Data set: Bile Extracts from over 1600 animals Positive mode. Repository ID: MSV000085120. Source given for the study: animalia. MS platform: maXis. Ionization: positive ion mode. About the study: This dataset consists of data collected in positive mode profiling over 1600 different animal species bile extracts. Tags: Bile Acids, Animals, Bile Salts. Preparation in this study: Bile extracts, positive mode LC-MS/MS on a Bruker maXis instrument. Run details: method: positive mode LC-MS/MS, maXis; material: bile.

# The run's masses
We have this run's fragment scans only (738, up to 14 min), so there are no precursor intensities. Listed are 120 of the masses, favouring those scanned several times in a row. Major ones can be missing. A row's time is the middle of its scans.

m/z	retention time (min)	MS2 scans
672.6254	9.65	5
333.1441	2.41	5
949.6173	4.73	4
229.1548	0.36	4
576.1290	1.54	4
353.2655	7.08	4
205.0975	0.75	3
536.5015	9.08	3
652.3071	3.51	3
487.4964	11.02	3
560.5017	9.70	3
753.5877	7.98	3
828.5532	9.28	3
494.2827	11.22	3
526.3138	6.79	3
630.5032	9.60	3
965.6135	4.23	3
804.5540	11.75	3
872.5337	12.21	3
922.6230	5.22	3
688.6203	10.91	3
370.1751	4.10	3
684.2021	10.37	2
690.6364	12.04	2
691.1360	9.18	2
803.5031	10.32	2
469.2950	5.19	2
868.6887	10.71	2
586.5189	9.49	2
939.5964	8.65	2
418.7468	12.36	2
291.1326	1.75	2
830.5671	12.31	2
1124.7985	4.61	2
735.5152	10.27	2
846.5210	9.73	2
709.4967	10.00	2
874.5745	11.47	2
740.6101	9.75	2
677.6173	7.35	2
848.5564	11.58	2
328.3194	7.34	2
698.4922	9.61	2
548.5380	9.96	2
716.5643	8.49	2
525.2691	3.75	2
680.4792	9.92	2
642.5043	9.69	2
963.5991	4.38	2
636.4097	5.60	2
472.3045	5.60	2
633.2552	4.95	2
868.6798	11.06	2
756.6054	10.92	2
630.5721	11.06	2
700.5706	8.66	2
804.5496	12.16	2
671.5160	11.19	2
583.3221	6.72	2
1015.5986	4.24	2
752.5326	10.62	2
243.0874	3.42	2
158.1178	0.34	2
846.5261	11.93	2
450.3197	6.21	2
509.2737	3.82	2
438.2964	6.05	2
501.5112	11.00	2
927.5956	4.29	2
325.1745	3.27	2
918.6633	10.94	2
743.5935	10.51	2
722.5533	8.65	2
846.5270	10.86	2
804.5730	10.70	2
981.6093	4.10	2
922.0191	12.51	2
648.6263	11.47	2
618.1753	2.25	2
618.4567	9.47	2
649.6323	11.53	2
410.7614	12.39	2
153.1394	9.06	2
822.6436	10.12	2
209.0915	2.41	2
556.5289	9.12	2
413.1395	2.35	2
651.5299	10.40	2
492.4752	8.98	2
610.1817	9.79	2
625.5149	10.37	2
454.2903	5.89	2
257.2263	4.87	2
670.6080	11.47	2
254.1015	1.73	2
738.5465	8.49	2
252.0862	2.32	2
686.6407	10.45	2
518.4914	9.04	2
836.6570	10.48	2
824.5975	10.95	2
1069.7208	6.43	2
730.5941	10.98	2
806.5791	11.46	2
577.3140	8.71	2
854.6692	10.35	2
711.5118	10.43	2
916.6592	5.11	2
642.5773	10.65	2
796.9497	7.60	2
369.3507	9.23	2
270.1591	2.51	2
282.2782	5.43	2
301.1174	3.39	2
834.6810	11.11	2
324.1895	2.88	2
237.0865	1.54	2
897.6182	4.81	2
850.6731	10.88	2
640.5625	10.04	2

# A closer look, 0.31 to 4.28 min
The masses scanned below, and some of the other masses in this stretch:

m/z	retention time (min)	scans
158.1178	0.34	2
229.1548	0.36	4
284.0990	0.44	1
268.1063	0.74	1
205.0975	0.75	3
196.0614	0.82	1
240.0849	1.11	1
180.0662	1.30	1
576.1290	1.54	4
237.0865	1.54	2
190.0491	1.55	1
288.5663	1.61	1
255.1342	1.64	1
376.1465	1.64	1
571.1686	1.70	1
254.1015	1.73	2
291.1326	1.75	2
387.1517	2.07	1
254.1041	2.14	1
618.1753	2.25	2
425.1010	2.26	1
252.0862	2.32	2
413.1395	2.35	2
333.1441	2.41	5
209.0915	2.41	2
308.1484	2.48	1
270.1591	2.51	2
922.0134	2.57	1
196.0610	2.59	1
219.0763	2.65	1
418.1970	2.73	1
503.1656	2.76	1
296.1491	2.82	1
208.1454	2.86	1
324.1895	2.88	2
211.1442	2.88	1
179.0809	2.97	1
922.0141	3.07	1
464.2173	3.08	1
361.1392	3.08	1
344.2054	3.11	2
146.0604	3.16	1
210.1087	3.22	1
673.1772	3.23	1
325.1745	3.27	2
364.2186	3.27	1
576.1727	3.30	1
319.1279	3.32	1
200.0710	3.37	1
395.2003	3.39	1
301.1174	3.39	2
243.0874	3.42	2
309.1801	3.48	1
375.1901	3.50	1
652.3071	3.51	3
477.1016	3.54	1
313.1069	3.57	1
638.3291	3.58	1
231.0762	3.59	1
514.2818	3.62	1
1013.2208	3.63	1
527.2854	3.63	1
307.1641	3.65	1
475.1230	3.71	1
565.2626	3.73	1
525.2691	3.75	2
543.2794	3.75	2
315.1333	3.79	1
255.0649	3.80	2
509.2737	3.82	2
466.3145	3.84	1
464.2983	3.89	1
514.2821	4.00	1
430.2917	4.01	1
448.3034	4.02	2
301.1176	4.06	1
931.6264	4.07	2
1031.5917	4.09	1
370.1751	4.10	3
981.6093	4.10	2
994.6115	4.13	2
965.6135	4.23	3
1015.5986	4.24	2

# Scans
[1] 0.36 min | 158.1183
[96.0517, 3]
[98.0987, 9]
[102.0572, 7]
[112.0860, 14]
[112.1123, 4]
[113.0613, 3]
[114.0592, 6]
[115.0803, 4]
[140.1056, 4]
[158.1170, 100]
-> Ion formula C8H16NO2+; adduct and structure open. This scan alone may not settle the call.

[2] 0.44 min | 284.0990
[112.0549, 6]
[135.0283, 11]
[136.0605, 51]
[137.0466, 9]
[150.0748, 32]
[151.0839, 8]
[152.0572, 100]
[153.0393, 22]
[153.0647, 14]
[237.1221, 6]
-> Likely formula C10H13N5O5 ([M+H]+, ion C10H14N5O5+).
Peaks: m/z 153.0647 C7H9N2O2+; m/z 153.0393 C5H5N4O2+; m/z 152.0572 C5H6N5O+; m/z 137.0466 C5H5N4O+; m/z 135.0283 C4H7O5+
Ranked candidates for C10H13N5O5 [M+H]+: Guanosine, Nc1nc2c(ncn2C2OC(CO)C(O)C2O)c(=O)[nH]1: 0.20; O=c1[nH]c(NC2OCC(O)C(O)C2O)nc2nc[nH]c12: 0.06; Crotonoside, Nc1nc(O)nc2c1ncn2C1OC(CO)C(O)C1O: 0.03; other: 0.71

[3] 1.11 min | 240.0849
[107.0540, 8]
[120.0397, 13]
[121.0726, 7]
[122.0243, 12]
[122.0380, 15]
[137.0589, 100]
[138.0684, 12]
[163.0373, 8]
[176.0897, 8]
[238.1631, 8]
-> Ranked ion formulas (unconfirmed): C11H14NO5+ 0.29.

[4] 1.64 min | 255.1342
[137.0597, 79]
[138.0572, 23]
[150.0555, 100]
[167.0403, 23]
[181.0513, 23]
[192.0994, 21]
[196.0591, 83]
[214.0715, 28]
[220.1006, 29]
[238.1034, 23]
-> Ion formula probably C12H19N2O4+. This scan alone may not settle the call.
Peaks: m/z 196.0591 C9H10NO4+ loss of C3H9N; m/z 150.0555 C8H8NO2+; m/z 137.0597 C8H9O2+

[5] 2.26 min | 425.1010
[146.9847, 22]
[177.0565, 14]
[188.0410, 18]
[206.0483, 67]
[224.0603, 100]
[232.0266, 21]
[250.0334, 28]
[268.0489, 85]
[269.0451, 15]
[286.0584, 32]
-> Ranked ion formulas (unconfirmed): C18H21N2O8S+ 0.15.

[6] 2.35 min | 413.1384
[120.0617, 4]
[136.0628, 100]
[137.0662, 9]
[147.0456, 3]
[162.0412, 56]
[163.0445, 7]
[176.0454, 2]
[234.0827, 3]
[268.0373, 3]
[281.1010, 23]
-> [M+H]+ of C15H20N6O8. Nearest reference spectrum N6-Threonylcarbamoyladenosine, CC(O)C(NC(=O)Nc1ncnc2c1ncn2C1OC(CO)C(O)C1O)C(=O)O; the fit is partial, so an isomer is as likely. Compound class: Purine nucleosides.
Peaks: m/z 162.0412 C6H4N5O+

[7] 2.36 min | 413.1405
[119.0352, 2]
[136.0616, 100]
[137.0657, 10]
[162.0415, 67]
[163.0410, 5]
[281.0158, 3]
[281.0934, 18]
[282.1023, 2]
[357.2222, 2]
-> Formula C15H20N6O8, ion [M+H]+. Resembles N6-Threonylcarbamoyladenosine (CC(O)C(NC(=O)Nc1ncnc2c1ncn2C1OC(CO)C(O)C1O)C(=O)O) but not peak for peak; possibly an isomer. Class: Nucleosides, nucleotides, and analogues > Purine nucleosides.
Peaks: m/z 282.1023 C7H16N5O7+; m/z 162.0415 C6H4N5O+; m/z 136.0616 C5H6N5+; m/z 119.0352 C5H3N4+

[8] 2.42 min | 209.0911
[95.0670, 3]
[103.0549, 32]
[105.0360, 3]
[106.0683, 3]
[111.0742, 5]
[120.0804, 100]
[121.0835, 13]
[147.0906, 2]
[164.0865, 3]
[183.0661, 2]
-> Likely formula C10H12N2O3 ([M+H]+, ion C10H13N2O3+). Class: Carboxylic acids and derivatives.
Peaks: m/z 120.0804 C8H10N+ loss of C2H3NO3; m/z 103.0549 C8H7+
Ranked candidates for C10H12N2O3 [M+H]+: N-carbamoylphenylalanine, NC(=O)NC(Cc1ccccc1)C(=O)O: 0.46; other: 0.54

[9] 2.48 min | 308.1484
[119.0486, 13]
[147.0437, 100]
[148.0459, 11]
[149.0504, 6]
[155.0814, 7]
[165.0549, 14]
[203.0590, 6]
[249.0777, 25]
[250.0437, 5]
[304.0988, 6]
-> Ion formula probably C16H22NO5+.
Peaks: m/z 165.0549 C9H9O3+; m/z 147.0437 C9H7O2+; m/z 119.0486 C8H7O+

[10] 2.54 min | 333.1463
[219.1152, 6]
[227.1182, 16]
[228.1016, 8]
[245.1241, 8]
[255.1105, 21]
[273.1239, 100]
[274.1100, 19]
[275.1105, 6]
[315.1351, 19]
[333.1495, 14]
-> Ion formula C17H21N2O5+; adduct and structure open.
Peaks: m/z 315.1351 C17H19N2O4+ loss of H2O; m/z 273.1239 C15H17N2O3+ loss of C2H4O2; m/z 255.1105 C15H15N2O2+ loss of C2H6O3; m/z 228.1016 C14H14NO2+; m/z 227.1182 C14H15N2O+
Ranked candidates for C17H20N2O5 [M+H]+: CC1=C(CCC(=O)O)C(=O)NC1=Cc1[nH]cc(CCC(=O)O)c1C (in silico): 0.06; CCC1=C(C)C(=O)NC1=Cc1[nH]c(C(=O)O)c(CCC(=O)O)c1C: 0.05; other: 0.89

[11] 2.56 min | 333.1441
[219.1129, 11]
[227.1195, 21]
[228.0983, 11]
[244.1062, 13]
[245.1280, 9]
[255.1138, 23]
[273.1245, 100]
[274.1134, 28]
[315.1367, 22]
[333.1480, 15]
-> Ion formula C17H21N2O5+; adduct and structure open.
Peaks: m/z 333.1480 C17H21N2O5+ (precursor); m/z 273.1245 C15H17N2O3+ loss of C2H4O2; m/z 255.1138 C15H15N2O2+ loss of C2H6O3; m/z 245.1280 C14H17N2O2+ loss of C3H4O3; m/z 227.1195 C14H15N2O+; m/z 219.1129 C12H15N2O2+
Ranked candidates for C17H20N2O5 [M+H]+: CC1=C(CCC(=O)O)C(=O)NC1=Cc1[nH]cc(CCC(=O)O)c1C (in silico): 0.06; CCC1=C(C)C(=O)NC1=Cc1[nH]c(C(=O)O)c(CCC(=O)O)c1C: 0.05; other: 0.89

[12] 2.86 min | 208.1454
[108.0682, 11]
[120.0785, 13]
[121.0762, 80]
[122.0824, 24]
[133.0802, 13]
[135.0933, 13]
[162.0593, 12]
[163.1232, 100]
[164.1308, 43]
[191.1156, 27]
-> Ion formula probably C11H18N3O+.
Peaks: m/z 163.1232 C10H15N2+ loss of CH3NO; m/z 121.0762 C7H9N2+ loss of C4H9NO
Ranked candidates for C11H17N3O [M+H]+: 3-ethyl-4-[(3-methylimidazol-4-yl)methyl]pyrrolidin-2-one, CCC1C(=O)NCC1Cc1cncn1C: 0.16; other: 0.84

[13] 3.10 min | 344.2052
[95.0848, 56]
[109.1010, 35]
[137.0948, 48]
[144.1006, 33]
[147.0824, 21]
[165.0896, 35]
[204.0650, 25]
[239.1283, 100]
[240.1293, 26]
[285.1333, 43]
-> Neutral losses: C3H9N to 285.1333. Small ions: 109.1010 C8H13+.

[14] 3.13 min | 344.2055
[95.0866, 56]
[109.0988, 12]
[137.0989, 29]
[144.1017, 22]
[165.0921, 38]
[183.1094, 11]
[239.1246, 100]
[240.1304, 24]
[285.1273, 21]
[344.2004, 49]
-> Ion formula probably C17H30NO6+. Much of the strong signal is not assigned to this ion.

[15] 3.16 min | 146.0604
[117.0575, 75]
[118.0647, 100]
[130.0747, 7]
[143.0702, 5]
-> Ion formula C9H8NO+; adduct and structure open.
Peaks: m/z 118.0647 C8H8N+ loss of CO

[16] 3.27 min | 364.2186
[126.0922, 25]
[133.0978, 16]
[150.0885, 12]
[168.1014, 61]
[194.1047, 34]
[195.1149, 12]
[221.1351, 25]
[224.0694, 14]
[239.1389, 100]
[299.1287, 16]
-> Small ions: 126.0922 C7H12NO+.

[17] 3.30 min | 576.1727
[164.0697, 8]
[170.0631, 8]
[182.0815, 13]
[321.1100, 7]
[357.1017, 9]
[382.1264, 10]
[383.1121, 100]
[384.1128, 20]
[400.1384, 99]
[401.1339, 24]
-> Neutral losses: C6H8O6 to 400.1384.

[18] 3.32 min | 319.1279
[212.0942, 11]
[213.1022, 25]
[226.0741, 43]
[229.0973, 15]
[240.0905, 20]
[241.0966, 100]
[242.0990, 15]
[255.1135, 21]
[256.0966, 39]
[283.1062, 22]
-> Likely formula C16H18N2O5 ([M+H]+, ion C16H19N2O5+).
Peaks: m/z 283.1062 C16H15N2O3+ loss of 2 H2O; m/z 256.0966 C15H14NO3+ loss of CH5NO2; m/z 255.1135 C15H15N2O2+ loss of CH2O2 + H2O; m/z 241.0966 C14H13N2O2+ loss of C2H6O3; m/z 229.0973 C13H13N2O2+ loss of C3H6O3; m/z 213.1022 C13H13N2O+
Ranked candidates for C16H18N2O5 [M+H]+: C=CC1=C(C)C(O)(C=C2NC(=O)C(CCC(=O)O)=C2C)NC1=O: 0.10; C=CC1=C(C)C(=O)NC1(O)C=C1NC(=O)C(CCC(=O)O)=C1C: 0.08; C=CC1=C(C)C(=O)NC1=CC1(O)NC(=O)C(CCC(=O)O)=C1C: 0.05; other: 0.77

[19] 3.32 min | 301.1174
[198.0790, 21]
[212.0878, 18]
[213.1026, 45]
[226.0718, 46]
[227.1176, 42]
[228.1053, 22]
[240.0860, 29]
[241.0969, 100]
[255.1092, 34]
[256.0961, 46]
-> Likely formula C16H16N2O4 ([M+H]+, ion C16H17N2O4+).
Peaks: m/z 256.0961 C15H14NO3+ loss of CH3NO; m/z 241.0969 C14H13N2O2+ loss of C2H4O2; m/z 227.1176 C14H15N2O+ loss of C2H2O3; m/z 213.1026 C13H13N2O+ loss of C3H4O3

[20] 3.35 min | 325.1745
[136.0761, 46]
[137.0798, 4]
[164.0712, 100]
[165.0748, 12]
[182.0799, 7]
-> Ion formula probably C16H25N2O5+. This spectrum alone may not be enough to confirm it.
Peaks: m/z 182.0799 C9H12NO3+; m/z 164.0712 C9H10NO2+; m/z 136.0761 C8H10NO+

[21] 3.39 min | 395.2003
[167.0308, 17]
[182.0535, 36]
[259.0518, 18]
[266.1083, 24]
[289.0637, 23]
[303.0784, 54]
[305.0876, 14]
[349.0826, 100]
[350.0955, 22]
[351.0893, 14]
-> Ion formula probably C19H32NaO7+. This ion alone may not settle the call. Much of the strong signal is not assigned to this ion.

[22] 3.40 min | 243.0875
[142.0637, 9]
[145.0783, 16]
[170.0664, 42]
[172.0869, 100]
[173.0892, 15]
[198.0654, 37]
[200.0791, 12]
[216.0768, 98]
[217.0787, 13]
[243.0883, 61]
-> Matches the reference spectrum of lumichrome. Formula C12H10N4O2, ion [M+H]+, structure Cc1cc2nc3[nH]c(=O)[nH]c(=O)c3nc2cc1C. A positional isomer or stereoisomer could give the same spectrum. (Pteridines and derivatives).
Peaks: m/z 243.0883 C12H11N4O2+ (precursor); m/z 216.0768 C11H10N3O2+ loss of HCN; m/z 198.0654 C11H8N3O+ loss of CH3NO; m/z 172.0869 C10H10N3+ loss of C2HNO2

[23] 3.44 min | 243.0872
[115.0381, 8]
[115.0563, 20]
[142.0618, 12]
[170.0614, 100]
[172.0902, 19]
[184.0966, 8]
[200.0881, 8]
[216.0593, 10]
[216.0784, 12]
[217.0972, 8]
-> Ion formula probably C12H11N4O2+.

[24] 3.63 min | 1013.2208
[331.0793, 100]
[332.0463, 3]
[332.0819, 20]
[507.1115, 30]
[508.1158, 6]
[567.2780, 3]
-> Ion formula C46H45O26+; adduct and structure open.
Peaks: m/z 507.1115 C23H23O13+; m/z 331.0793 C17H15O7+
Ranked candidates for C23H22O13 [2M+H]+: COc1ccc(-c2cc(=O)c3c(O)c(OCO)c(OC4OC(C(=O)O)C(O)C(O)C4O)cc3o2)cc1: 0.10; 7-GlcA tricin, COc1cc(-c2cc(=O)c3c(O)cc(OC4OC(C(=O)O)C(O)C(O)C4O)cc3o2)cc(OC)c1O: 0.06; other: 0.84

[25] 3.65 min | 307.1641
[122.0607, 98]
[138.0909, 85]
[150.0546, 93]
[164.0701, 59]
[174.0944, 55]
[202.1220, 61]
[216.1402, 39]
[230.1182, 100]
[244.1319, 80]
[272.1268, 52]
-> Ion formula C16H23N2O4+; adduct and structure open.
Peaks: m/z 272.1268 C16H18NO3+ loss of H2O + NH3; m/z 244.1319 C15H18NO2+ loss of CH5NO2; m/z 230.1182 C14H16NO2+ loss of C2H7NO2; m/z 202.1220 C13H16NO+; m/z 164.0701 C9H10NO2+; m/z 150.0546 C8H8NO2+; m/z 138.0909 C8H12NO+; m/z 122.0607 C7H8NO+

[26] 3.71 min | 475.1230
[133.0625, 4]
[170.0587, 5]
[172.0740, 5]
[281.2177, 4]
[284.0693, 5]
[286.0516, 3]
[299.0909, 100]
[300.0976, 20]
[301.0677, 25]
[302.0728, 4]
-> Likely formula C23H22O11 ([M+H]+, ion C23H23O11+).
Peaks: m/z 301.0677 C16H13O6+; m/z 299.0909 C17H15O5+
Ranked candidates for C23H22O11 [M+H]+: COc1ccc(-c2cc(=O)c3c(O)c(C)c(OC4OC(C(=O)O)C(O)C(O)C4O)cc3o2)cc1: 0.16; other: 0.84

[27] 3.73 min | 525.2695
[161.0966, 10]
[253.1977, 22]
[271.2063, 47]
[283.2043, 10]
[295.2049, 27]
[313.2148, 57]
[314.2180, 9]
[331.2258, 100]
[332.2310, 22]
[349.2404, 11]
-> Likely formula C27H40O10 ([M+H]+, ion C27H41O10+). Class: Steroids and steroid derivatives.
Peaks: m/z 331.2258 C21H31O3+; m/z 313.2148 C21H29O2+; m/z 295.2049 C21H27O+; m/z 283.2043 C20H27O+; m/z 271.2063 C19H27O+; m/z 161.0966 C11H13O+
Ranked candidates: CC12CC(=O)C3C(CCC4CC(OC5OC(C(=O)O)C(O)C(O)C5O)CCC43C)C1CCC2C(=O)CO as [M+H]+: 0.17; Cortolone-3-glucuronide, CC12CC(OC3OC(C(=O)O)C(O)C(O)C3O)CCC1CCC1C2C(=O)CC2(C)C1CCC2(O)C(O)CO as [M+H-H2O]+: 0.11; CC12CC(=O)C3C(CCC4CC(O)CCC43C)C1CCC2C(=O)COC1OC(C(=O)O)C(O)C(O)C1O as [M+H]+: 0.10; other: 0.62

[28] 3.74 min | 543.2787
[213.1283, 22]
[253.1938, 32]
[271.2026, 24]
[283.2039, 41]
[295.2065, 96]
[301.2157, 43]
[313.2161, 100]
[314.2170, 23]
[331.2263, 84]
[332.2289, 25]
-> Likely formula C27H42O11 ([M+H]+, ion C27H43O11+). Class: Steroids and steroid derivatives.
Peaks: m/z 331.2263 C21H31O3+; m/z 313.2161 C21H29O2+; m/z 301.2157 C20H29O2+; m/z 295.2065 C21H27O+; m/z 283.2039 C20H27O+; m/z 253.1938 C19H25+; m/z 213.1283 C15H17O+
Ranked candidates for C27H42O11 [M+H]+: CC12CCC(OC3OC(C(=O)O)C(O)C(O)C3O)CC1CCC1C2C(O)CC2(C)C1CCC2(O)C(=O)CO: 0.08; CC12CCC(O)CC1CCC1C2C(O)CC2(C)C1CCC2(O)C(=O)COC1OC(C(=O)O)C(O)C(O)C1O: 0.07; other: 0.85

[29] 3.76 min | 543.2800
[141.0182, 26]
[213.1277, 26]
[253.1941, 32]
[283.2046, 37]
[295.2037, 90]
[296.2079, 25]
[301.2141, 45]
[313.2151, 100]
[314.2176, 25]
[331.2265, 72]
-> Likely formula C27H42O11 ([M+H]+, ion C27H43O11+). Class: Steroids and steroid derivatives.
Peaks: m/z 331.2265 C21H31O3+; m/z 313.2151 C21H29O2+; m/z 301.2141 C20H29O2+; m/z 295.2037 C21H27O+; m/z 283.2046 C20H27O+; m/z 253.1941 C19H25+; m/z 213.1277 C15H17O+; m/z 141.0182 C6H5O4+
Ranked candidates for C27H42O11 [M+H]+: CC12CCC(OC3OC(C(=O)O)C(O)C(O)C3O)CC1CCC1C2C(O)CC2(C)C1CCC2(O)C(=O)CO: 0.08; CC12CCC(O)CC1CCC1C2C(O)CC2(C)C1CCC2(O)C(=O)COC1OC(C(=O)O)C(O)C(O)C1O: 0.07; other: 0.85

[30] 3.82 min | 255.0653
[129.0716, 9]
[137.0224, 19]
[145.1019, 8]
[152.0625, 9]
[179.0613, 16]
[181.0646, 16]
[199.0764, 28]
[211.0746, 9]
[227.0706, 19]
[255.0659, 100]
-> Ion formula probably C15H11O4+.

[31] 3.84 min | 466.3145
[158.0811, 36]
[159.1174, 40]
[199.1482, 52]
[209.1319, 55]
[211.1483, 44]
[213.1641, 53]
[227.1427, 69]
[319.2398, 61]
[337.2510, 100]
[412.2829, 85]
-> glycocholic acid, C26H43NO6, [M+H]+, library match (level 2). SMILES C1(O)CCC2(C)C(C1)CC(O)C1C2CC(O)C2(C)C(C(C)CCC(=O)NCC(=O)O)CCC12 Isomers are not excluded. Belongs to Lipids and lipid-like molecules / Steroids and steroid derivatives.
Peaks: m/z 412.2829 C26H38NO3+ loss of 3 H2O; m/z 337.2510 C24H33O+; m/z 319.2398 C24H31+; m/z 227.1427 C16H19O+; m/z 213.1641 C16H21+; m/z 211.1483 C16H19+; m/z 209.1319 C16H17+; m/z 199.1482 C15H19+; m/z 159.1174 C12H15+; m/z 158.0811 C7H12NO3+

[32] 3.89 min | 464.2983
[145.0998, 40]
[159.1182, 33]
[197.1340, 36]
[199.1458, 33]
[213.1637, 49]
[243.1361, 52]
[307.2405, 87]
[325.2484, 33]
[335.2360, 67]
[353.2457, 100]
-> Likely formula C26H41NO6 ([M+H]+, ion C26H42NO6+). Class: Steroids and steroid derivatives.
Peaks: m/z 353.2457 C24H33O2+; m/z 335.2360 C24H31O+; m/z 307.2405 C23H31+; m/z 243.1361 C16H19O2+; m/z 213.1637 C16H21+; m/z 145.0998 C11H13+
Ranked candidates for C26H41NO6 [M+H]+: CC(CCC(=O)NCC(=O)O)C1CCC2C3C(O)CC4CC(O)CCC4(C)C3CC(=O)C12C (in silico): 0.17; other: 0.83

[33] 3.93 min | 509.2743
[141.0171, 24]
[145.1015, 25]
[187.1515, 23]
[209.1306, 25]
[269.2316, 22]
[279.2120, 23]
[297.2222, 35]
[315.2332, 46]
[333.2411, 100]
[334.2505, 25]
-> Ion formula probably C27H41O9+.
Peaks: m/z 333.2411 C21H33O3+; m/z 315.2332 C21H31O2+; m/z 297.2222 C21H29O+; m/z 279.2120 C21H27+; m/z 209.1306 C16H17+; m/z 145.1015 C11H13+; m/z 141.0171 C6H5O4+

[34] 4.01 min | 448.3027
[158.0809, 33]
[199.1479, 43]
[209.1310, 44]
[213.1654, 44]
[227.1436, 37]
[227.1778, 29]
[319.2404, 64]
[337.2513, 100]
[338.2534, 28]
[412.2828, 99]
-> Level 2: glycocholic acid | C26H43NO6 | [M+H-H2O]+ | CC(CCC(=O)NCC(=O)O)C1CCC2C3C(O)CC4CC(O)CCC4(C)C3CC(O)C12C. Belongs to Steroids and steroid derivatives.
Peaks: m/z 412.2828 C26H38NO3+ loss of 2 H2O; m/z 337.2513 C24H33O+; m/z 319.2404 C24H31+; m/z 227.1778 C17H23+; m/z 227.1436 C16H19O+; m/z 209.1310 C16H17+; m/z 199.1479 C15H19+; m/z 158.0809 C7H12NO3+

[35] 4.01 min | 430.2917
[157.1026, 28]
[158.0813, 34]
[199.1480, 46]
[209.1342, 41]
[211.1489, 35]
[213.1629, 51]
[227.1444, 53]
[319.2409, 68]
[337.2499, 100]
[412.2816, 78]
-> Elutes with scan 34, and together they fit one molecule, C26H43NO6, as [M+H-H2O]+ there and [M+H-2H2O]+ here. The ion is then C26H40NO4+.
Peaks: m/z 412.2816 C26H38NO3+ loss of H2O; m/z 337.2499 C24H33O+ loss of C2H7NO3; m/z 319.2409 C24H31+; m/z 227.1444 C16H19O+; m/z 213.1629 C16H21+; m/z 211.1489 C16H19+; m/z 199.1480 C15H19+; m/z 158.0813 C7H12NO3+

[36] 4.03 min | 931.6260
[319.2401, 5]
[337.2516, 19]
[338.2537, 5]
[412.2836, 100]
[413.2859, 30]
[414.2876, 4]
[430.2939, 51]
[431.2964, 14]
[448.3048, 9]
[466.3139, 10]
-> Appears at about the same time as scan 34, and together they fit one molecule, C26H43NO6, as [M+H-H2O]+ there and [2M+H]+ here. So this ion is probably C52H87N2O12+.
Peaks: m/z 466.3139 C26H44NO6+; m/z 448.3048 C26H42NO5+; m/z 430.2939 C26H40NO4+; m/z 412.2836 C26H38NO3+; m/z 337.2516 C24H33O+

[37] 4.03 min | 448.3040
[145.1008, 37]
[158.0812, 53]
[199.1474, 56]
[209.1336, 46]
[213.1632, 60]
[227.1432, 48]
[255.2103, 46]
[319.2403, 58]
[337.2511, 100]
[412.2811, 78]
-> Ion formula C26H42NO5+; adduct and structure open. Class: Steroids and steroid derivatives.
Peaks: m/z 412.2811 C26H38NO3+ loss of 2 H2O; m/z 337.2511 C24H33O+; m/z 319.2403 C24H31+; m/z 255.2103 C19H27+; m/z 227.1432 C16H19O+; m/z 213.1632 C16H21+; m/z 209.1336 C16H17+; m/z 199.1474 C15H19+; m/z 158.0812 C7H12NO3+; m/z 145.1008 C11H13+

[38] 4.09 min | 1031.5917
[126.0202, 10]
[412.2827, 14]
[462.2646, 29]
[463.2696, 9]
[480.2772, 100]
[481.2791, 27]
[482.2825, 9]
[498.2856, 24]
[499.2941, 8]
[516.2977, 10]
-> Ion formula C52H91N2O14S2+; adduct and structure open. Class: Steroids and steroid derivatives.
Peaks: m/z 412.2827 C26H38NO3+

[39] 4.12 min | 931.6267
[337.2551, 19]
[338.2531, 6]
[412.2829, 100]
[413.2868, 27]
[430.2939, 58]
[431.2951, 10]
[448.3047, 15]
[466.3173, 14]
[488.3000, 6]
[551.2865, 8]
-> Appears at about the same time as scan 34, and together they fit one molecule, C26H43NO6, as [M+H-H2O]+ there and [2M+H]+ here. The ion is then C52H87N2O12+.
Peaks: m/z 551.2865 C29H43O10+; m/z 488.3000 C28H42NO6+; m/z 466.3173 C26H44NO6+; m/z 448.3047 C26H42NO5+; m/z 430.2939 C26H40NO4+; m/z 412.2829 C26H38NO3+; m/z 338.2531 C16H36NO6+

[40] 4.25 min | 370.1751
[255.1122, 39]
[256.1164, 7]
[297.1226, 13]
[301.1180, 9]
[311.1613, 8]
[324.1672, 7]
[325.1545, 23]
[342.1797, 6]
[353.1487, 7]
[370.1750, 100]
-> Ion formula probably C20H24N3O4+.
Peaks: m/z 370.1750 C20H24N3O4+ (precursor); m/z 353.1487 C20H21N2O4+ loss of NH3; m/z 342.1797 C19H24N3O3+ loss of CO; m/z 325.1545 C19H21N2O3+ loss of CH3NO; m/z 301.1180 C16H17N2O4+ loss of C4H7N; m/z 297.1226 C17H17N2O3+ loss of C3H7NO; m/z 255.1122 C15H15N2O2+

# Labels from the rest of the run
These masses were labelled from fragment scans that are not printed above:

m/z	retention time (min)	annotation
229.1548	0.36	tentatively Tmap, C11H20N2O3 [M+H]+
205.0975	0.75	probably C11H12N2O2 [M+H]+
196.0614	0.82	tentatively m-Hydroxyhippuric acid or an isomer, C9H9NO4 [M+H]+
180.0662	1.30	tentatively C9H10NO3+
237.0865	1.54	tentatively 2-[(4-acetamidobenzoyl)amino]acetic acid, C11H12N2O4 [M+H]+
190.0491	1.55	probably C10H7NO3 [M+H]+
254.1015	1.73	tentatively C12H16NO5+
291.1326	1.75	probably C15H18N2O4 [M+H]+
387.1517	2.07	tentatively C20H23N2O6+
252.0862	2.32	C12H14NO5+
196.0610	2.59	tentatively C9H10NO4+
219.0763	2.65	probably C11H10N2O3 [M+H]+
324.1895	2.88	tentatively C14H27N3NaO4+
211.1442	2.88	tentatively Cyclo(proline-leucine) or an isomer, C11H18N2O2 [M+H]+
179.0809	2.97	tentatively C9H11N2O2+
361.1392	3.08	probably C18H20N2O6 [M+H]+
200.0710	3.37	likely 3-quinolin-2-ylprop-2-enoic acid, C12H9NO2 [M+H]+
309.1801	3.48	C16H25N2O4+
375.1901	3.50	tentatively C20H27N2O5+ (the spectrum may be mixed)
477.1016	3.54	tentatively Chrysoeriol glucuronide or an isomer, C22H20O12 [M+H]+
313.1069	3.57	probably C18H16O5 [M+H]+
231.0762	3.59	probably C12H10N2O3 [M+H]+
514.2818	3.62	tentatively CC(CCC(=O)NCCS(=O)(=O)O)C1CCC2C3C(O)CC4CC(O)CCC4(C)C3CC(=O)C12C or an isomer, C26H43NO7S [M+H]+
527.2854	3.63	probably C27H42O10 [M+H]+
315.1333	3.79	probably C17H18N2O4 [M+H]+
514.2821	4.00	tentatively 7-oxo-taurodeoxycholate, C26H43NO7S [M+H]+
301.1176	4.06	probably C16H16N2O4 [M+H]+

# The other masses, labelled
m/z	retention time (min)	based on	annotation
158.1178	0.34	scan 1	probably C8H16NO2+
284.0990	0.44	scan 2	probably C10H13N5O5 [M+H]+
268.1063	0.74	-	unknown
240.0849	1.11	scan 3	unknown
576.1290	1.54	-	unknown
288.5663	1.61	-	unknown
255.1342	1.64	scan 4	tentatively C12H19N2O4+
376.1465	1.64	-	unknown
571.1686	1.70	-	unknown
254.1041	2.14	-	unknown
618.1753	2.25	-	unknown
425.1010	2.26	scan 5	unknown
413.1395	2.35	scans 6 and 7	tentatively N6-Threonylcarbamoyladenosine or an isomer, C15H20N6O8 [M+H]+
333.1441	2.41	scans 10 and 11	C17H21N2O5+
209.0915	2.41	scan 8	probably C10H12N2O3 [M+H]+
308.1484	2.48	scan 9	tentatively C16H22NO5+
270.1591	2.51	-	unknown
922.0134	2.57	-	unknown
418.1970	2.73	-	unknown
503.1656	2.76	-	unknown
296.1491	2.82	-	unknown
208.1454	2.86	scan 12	tentatively C11H18N3O+
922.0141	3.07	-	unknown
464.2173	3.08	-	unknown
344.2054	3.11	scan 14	tentatively C17H30NO6+ (the spectrum may be mixed)
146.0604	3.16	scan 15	C9H8NO+
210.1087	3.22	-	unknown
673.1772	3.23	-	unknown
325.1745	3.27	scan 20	tentatively C16H25N2O5+
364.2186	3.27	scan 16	unknown
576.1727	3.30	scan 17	unknown
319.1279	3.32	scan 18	probably C16H18N2O5 [M+H]+
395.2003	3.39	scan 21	tentatively C19H32NaO7+ (the spectrum may be mixed)
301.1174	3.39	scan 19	probably C16H16N2O4 [M+H]+
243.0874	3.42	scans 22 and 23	putatively lumichrome, C12H10N4O2 [M+H]+
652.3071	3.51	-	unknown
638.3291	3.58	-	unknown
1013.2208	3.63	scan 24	C46H45O26+
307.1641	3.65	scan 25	C16H23N2O4+
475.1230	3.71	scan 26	probably C23H22O11 [M+H]+
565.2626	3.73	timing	probably [M+Na]+ of the molecule that gives 543.2794 (C27H42O11)
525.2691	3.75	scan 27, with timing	probably [M+H-H2O]+ of the molecule that gives 543.2794 (C27H42O11)
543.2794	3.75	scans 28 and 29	probably C27H42O11 [M+H]+
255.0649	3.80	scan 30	tentatively C15H11O4+
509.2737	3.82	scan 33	tentatively C27H41O9+
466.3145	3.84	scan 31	putatively glycocholic acid, C26H43NO6 [M+H]+
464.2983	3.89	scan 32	probably C26H41NO6 [M+H]+
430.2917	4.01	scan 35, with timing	probably [M+H-2H2O]+ of the molecule that gives 448.3034 (putatively glycocholic acid)
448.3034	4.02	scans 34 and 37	putatively glycocholic acid, C26H43NO6 [M+H-H2O]+
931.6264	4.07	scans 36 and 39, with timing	probably [2M+H]+ of the molecule that gives 448.3034 (putatively glycocholic acid)
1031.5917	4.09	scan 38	C52H91N2O14S2+
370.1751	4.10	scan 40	tentatively C20H24N3O4+
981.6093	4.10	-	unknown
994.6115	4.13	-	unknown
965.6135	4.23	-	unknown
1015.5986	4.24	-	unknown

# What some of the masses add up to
- At 3.75 min, 3 masses probably come from one molecule, C27H42O11: 543.2794 [M+H]+, 565.2626 [M+Na]+ and 525.2691 [M+H-H2O]+.
- At 4.02 min, 3 masses probably come from one molecule, putatively glycocholic acid (C26H43NO6): 448.3034 [M+H-H2O]+, 430.2917 [M+H-2H2O]+ and 931.6264 [2M+H]+.